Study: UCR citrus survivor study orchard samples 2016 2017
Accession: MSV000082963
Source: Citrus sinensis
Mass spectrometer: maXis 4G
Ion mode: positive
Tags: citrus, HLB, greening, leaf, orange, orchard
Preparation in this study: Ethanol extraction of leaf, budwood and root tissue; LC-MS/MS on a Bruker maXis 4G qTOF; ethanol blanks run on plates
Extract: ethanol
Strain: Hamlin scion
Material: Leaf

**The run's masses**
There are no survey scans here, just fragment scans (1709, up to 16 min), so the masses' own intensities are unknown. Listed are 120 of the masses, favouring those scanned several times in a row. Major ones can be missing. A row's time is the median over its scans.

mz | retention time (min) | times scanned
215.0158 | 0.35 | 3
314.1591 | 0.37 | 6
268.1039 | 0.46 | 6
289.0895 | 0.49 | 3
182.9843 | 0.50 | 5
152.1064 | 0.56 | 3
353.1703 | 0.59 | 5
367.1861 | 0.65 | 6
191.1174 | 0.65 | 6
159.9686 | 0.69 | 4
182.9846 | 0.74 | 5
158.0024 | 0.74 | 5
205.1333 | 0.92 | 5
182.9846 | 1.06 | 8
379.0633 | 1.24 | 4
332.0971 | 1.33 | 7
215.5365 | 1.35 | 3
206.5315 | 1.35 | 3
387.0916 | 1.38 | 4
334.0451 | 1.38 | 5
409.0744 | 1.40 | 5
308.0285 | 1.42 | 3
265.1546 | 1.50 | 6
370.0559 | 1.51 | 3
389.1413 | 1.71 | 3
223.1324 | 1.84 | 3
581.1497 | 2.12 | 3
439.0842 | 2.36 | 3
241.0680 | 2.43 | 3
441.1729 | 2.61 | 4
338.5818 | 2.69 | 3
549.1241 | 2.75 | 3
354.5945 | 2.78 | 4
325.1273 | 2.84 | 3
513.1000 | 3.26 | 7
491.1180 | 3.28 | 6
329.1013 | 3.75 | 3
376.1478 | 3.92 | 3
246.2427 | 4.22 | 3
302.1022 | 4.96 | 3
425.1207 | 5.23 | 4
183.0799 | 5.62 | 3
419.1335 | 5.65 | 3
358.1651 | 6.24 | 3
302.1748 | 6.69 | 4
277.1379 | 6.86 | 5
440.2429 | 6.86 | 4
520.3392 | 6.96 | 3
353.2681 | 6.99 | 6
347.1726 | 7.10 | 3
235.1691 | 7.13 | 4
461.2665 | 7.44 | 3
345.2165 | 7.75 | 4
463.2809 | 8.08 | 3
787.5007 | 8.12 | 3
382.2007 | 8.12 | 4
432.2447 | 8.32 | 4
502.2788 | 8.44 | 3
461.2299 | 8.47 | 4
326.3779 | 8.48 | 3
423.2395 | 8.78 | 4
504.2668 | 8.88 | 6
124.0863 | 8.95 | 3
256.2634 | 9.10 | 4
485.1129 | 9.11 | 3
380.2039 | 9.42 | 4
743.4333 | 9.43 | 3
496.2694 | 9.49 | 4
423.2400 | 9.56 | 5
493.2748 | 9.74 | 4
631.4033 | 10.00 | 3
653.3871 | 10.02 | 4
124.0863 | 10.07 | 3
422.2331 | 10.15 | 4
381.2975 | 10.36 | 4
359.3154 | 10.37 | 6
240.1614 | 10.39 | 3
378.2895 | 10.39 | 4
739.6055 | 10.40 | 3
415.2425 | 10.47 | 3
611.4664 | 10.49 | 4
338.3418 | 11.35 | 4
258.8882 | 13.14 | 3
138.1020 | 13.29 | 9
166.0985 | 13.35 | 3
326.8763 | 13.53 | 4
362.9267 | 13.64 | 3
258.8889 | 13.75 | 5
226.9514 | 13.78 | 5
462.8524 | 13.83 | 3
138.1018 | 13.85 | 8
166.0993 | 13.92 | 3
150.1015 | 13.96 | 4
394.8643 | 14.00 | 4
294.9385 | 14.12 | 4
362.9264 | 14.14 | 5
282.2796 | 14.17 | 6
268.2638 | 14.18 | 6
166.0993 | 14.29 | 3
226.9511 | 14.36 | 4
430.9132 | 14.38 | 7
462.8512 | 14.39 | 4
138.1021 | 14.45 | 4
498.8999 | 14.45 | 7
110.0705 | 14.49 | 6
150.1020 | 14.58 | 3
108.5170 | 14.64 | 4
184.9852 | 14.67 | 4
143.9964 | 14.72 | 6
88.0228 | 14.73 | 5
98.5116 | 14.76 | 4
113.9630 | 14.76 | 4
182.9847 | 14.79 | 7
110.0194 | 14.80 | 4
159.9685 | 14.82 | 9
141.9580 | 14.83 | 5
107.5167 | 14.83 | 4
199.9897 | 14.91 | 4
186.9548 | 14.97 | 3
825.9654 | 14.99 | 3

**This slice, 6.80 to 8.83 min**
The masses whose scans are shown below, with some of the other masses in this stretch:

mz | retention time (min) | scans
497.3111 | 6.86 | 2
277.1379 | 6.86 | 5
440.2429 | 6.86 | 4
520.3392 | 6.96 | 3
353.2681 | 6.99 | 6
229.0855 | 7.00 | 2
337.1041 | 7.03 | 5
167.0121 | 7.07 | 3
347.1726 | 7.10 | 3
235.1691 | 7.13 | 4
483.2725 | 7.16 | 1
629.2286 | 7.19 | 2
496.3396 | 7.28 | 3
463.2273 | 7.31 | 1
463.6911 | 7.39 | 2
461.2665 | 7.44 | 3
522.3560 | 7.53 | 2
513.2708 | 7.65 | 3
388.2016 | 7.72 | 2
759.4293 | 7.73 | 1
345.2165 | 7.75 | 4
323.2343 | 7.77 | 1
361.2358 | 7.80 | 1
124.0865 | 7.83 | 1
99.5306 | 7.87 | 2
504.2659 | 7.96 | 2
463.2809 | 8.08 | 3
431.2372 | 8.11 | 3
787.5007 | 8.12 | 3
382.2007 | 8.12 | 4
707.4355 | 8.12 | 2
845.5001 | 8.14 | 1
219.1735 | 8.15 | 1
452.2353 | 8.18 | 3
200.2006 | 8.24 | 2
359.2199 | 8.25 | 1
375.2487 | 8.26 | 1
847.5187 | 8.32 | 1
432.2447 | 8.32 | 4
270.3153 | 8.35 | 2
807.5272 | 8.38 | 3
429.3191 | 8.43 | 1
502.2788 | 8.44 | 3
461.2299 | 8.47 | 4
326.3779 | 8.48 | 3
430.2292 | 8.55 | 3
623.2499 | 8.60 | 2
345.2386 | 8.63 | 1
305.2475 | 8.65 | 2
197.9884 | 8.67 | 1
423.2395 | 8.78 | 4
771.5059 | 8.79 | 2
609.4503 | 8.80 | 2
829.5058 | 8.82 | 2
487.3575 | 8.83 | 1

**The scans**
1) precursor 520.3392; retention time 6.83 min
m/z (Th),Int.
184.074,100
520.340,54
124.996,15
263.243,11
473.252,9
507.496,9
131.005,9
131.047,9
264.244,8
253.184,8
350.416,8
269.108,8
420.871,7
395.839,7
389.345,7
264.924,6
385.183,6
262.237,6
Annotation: A weak lead: LPC 18:2, C26H50NO7P, [M+H]+. (p = 0.57).
Assigned peaks:
184.074: C5H15NO4P+
262.237: C14H32NO3+
520.340: precursor

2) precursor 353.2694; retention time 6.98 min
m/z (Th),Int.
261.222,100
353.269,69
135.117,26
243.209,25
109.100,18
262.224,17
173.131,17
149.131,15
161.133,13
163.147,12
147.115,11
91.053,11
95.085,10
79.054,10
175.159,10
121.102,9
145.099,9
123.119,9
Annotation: Likely the lipid MG 18:3 (C21H36O4, [M+H]+). (p = 0.81).
Assigned peaks:
79.054: C6H7+
91.053: C7H7+
95.085: C7H11+
109.100: C8H13+
121.102: C9H13+
135.117: C10H15+
149.131: C11H17+
161.133: C12H17+ (C9H20O4 lost)
163.147: C12H19+ (C9H18O4 lost)
173.131: C13H17+
243.209: C18H27+
261.222: C18H29O+ (C3H8O3 lost)
353.269: precursor

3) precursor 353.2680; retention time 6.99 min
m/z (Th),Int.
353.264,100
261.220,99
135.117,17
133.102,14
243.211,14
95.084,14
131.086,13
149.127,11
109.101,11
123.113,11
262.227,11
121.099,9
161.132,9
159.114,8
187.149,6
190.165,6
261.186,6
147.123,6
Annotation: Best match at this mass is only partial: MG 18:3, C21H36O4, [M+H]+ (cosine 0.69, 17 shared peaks). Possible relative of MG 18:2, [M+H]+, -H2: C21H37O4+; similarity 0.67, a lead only. Candidate ion formulas, none certain: C21H37O4+, score 0.71. If right, neutral C21H36O4, [M+H]+. Under C21H37O4+: assigned ions: 261.220 C18H29O+, 243.211 C18H27+, 187.149 C14H19+, 161.132 C12H17+, 135.117 C10H15+, 133.102 C10H13+, 131.086 C10H11+, 109.101 C8H13+.

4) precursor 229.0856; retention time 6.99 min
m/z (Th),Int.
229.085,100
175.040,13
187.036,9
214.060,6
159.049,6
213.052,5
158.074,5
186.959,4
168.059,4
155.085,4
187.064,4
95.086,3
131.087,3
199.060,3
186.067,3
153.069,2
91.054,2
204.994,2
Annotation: Ion C14H13O3+, likely [M+H]+ of C14H12O3; structure open.

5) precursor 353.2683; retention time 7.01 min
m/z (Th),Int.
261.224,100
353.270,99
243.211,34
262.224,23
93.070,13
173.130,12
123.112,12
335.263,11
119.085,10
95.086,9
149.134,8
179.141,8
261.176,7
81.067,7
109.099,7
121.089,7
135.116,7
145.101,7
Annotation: Ion C21H37O4+, likely [M+H]+ of C21H36O4; structure open.

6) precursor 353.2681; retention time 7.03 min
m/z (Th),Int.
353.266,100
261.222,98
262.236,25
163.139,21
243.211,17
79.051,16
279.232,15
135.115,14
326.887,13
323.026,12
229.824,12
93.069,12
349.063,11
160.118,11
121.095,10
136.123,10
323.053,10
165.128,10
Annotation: Tentative composition C21H37O4+.

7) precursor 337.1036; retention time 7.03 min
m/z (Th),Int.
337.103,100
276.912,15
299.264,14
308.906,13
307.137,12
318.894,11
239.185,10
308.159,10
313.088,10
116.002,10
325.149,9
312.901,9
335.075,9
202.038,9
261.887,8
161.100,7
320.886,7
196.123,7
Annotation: Tentative composition C18H18NaO5+. Another ion of the same compound would help confirm this.

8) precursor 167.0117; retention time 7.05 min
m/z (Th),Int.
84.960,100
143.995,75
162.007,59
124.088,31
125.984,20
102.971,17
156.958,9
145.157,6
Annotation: Reads as calcium adduct ion (CaC5H7N2O2+). (p = 0.89)

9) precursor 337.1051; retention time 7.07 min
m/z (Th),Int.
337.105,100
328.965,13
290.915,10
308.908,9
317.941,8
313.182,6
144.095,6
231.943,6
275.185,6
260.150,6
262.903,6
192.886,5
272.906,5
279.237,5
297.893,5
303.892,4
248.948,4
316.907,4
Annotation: Tentative composition C18H18NaO5+. Another ion of the same compound would help confirm this.

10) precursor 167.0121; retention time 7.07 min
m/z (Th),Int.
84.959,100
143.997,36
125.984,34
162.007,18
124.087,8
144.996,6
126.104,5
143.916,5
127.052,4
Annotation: Likely inorganic or metal-containing ion. (p = 0.80)

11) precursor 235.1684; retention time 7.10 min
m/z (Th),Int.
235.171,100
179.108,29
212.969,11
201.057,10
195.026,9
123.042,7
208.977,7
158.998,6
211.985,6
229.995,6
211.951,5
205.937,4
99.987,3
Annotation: Composition C15H23O2+; not identified further. This scan alone may not settle the call.

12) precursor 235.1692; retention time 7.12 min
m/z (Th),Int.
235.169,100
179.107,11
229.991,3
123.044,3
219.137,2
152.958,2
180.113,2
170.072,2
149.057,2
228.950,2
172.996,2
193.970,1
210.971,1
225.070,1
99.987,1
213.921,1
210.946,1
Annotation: Ion C15H23O2+, likely [M+H]+ of C15H22O2; structure open.

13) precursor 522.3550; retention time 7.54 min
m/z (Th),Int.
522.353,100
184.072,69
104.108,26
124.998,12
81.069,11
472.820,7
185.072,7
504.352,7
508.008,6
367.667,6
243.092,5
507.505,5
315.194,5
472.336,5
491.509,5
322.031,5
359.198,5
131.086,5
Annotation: Lipid: LPC 18:1 (C26H52NO7P, [M+H]+).
Assigned peaks:
81.069: C6H9+
104.108: C5H14NO+
124.998: C2H6O4P+
131.086: C10H11+
184.072: C5H15NO4P+
315.194: C13H32O6P+
472.336: C22H51NO7P+ (C4H2 lost)
522.353: precursor

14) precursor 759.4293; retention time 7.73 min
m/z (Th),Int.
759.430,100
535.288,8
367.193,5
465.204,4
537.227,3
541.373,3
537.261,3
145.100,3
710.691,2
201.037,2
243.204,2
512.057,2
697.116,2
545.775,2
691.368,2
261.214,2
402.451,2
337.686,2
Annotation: Tentative composition C40H64NaO12+.

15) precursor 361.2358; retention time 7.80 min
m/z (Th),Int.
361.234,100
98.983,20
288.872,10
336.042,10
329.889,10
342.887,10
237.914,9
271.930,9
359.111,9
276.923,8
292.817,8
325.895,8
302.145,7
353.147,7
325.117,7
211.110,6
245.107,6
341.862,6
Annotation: Tentative composition C20H34NaO4+. Another ion of the same compound would help confirm this.

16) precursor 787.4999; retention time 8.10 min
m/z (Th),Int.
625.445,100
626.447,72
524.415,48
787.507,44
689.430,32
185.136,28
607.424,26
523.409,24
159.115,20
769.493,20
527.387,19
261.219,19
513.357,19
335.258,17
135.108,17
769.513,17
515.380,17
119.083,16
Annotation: Neutral losses: H2O to 769.493, C6H10O5 to 625.445.

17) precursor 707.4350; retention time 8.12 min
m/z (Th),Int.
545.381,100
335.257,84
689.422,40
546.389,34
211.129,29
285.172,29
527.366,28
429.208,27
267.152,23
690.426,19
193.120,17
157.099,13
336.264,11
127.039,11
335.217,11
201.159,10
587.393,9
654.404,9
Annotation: Candidate ion formulas, none certain: C34H63N2O13+, score 0.30. Neutral losses: H2O to 689.422, C6H10O5 to 545.381.

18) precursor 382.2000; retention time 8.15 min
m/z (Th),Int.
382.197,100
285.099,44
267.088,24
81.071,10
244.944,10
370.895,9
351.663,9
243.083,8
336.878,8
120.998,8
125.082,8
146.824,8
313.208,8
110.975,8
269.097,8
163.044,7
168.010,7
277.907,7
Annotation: Low-mass fragments fit 81.071 C6H9+.

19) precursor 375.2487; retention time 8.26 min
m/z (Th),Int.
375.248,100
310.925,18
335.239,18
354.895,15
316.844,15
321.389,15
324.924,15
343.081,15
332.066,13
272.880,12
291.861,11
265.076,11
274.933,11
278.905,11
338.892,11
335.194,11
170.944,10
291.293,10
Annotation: Tentative composition C21H36NaO4+. Another ion of the same compound would help confirm this. Some main peaks are unassigned, so the spectrum may be mixed.

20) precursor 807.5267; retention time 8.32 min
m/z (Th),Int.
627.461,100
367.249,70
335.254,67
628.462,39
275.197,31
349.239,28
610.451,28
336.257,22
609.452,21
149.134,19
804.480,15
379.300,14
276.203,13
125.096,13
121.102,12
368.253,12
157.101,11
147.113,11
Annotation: Neutral losses: C6H12O6 to 627.461. Low-mass fragments fit 157.101 C12H13+, 121.102 C9H13+.

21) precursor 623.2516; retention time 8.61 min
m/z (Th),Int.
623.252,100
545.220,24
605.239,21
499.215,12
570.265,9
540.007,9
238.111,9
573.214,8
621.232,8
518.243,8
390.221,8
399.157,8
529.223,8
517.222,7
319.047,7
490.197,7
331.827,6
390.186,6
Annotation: Tentative composition C35H35N4O7+. (p = 0.57). Class: Tetrapyrroles and derivatives.
Assigned peaks:
390.186: C28H24NO+
518.243: C33H32N3O3+ (C2H3NO4 lost)
545.220: C33H29N4O4+ (C2H6O3 lost)
573.214: C34H29N4O5+
605.239: C35H33N4O6+ (H2O lost)
623.252: precursor

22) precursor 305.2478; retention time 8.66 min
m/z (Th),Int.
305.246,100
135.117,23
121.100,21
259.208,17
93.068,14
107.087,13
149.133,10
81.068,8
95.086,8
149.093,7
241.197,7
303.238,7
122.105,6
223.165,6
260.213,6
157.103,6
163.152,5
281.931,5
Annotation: Composition C20H33O2+; not identified further.

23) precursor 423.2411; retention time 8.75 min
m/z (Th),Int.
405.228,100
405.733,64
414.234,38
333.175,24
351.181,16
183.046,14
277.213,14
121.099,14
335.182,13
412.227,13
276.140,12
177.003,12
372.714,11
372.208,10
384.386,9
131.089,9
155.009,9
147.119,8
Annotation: Neutral losses: H2O to 405.228.

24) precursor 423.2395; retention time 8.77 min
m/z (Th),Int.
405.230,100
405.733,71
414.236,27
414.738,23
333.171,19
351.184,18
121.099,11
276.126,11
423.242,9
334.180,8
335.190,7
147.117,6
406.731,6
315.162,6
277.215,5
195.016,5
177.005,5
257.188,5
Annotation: Neutral losses: H2O to 405.230. Low-mass fragments fit 147.117 C11H15+.

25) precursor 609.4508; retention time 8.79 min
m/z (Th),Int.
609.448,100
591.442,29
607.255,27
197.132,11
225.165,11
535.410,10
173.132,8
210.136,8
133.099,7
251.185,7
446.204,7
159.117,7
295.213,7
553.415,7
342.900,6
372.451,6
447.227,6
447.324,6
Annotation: Tentative composition C39H61O5+.

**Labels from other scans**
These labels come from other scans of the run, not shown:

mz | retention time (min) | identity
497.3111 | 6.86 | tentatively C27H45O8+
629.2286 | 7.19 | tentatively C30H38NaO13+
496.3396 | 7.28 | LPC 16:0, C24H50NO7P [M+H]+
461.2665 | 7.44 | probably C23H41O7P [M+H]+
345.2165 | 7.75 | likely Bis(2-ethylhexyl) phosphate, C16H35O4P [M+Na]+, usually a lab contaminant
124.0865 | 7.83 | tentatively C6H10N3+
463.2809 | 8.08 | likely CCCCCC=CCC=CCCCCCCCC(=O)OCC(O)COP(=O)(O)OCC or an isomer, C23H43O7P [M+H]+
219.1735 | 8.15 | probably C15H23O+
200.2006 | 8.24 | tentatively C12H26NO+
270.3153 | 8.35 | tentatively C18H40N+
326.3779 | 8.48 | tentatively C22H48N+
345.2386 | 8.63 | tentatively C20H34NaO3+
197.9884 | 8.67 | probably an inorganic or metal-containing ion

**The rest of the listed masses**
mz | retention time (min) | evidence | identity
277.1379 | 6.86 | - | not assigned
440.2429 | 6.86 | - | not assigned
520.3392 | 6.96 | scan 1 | tentatively LPC 18:2, C26H50NO7P [M+H]+
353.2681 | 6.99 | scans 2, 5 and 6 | likely MG 18:3, C21H36O4 [M+H]+
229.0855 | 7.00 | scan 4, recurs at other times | probably C14H12O3 [M+H]+ (perhaps background, or a peak's tail)
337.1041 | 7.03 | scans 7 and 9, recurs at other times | tentatively C18H18NaO5+ (perhaps background, or a peak's tail)
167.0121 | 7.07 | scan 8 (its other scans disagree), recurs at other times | probably a calcium adduct ion (perhaps background, or a peak's tail)
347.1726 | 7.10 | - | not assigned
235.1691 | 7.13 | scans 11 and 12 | probably C15H22O2 [M+H]+
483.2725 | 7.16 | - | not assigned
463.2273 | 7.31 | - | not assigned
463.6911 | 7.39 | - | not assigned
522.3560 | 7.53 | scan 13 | LPC 18:1, C26H52NO7P [M+H]+
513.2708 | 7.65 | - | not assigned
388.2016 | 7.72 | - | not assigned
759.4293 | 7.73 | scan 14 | tentatively C40H64NaO12+
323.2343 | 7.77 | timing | probably [M+H]+ of the molecule that gives 345.2165 (likely Bis(2-ethylhexyl) phosphate), usually a lab contaminant
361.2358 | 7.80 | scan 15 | tentatively C20H34NaO4+
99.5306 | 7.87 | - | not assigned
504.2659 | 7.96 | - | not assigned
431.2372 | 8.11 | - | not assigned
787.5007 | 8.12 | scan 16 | not assigned
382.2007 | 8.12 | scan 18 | not assigned
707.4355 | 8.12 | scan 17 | not assigned
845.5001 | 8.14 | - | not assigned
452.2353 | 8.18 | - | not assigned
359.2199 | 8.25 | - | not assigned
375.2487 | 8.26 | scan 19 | tentatively C21H36NaO4+ (the spectrum may be mixed)
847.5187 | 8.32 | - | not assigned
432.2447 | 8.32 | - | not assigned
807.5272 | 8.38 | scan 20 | not assigned
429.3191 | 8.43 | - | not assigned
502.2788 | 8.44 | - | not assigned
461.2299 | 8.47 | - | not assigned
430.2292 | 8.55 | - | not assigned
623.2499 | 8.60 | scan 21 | tentatively C35H35N4O7+
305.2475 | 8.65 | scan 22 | probably C20H33O2+
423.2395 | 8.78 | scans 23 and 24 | not assigned
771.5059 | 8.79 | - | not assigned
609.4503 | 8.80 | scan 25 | tentatively C39H61O5+
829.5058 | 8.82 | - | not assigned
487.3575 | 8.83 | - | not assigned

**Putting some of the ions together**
- At 7.75 min, 2 masses probably come from one molecule, likely Bis(2-ethylhexyl) phosphate (C16H35O4P), usually a lab contaminant: 345.2165 [M+Na]+ and 323.2343 [M+H]+.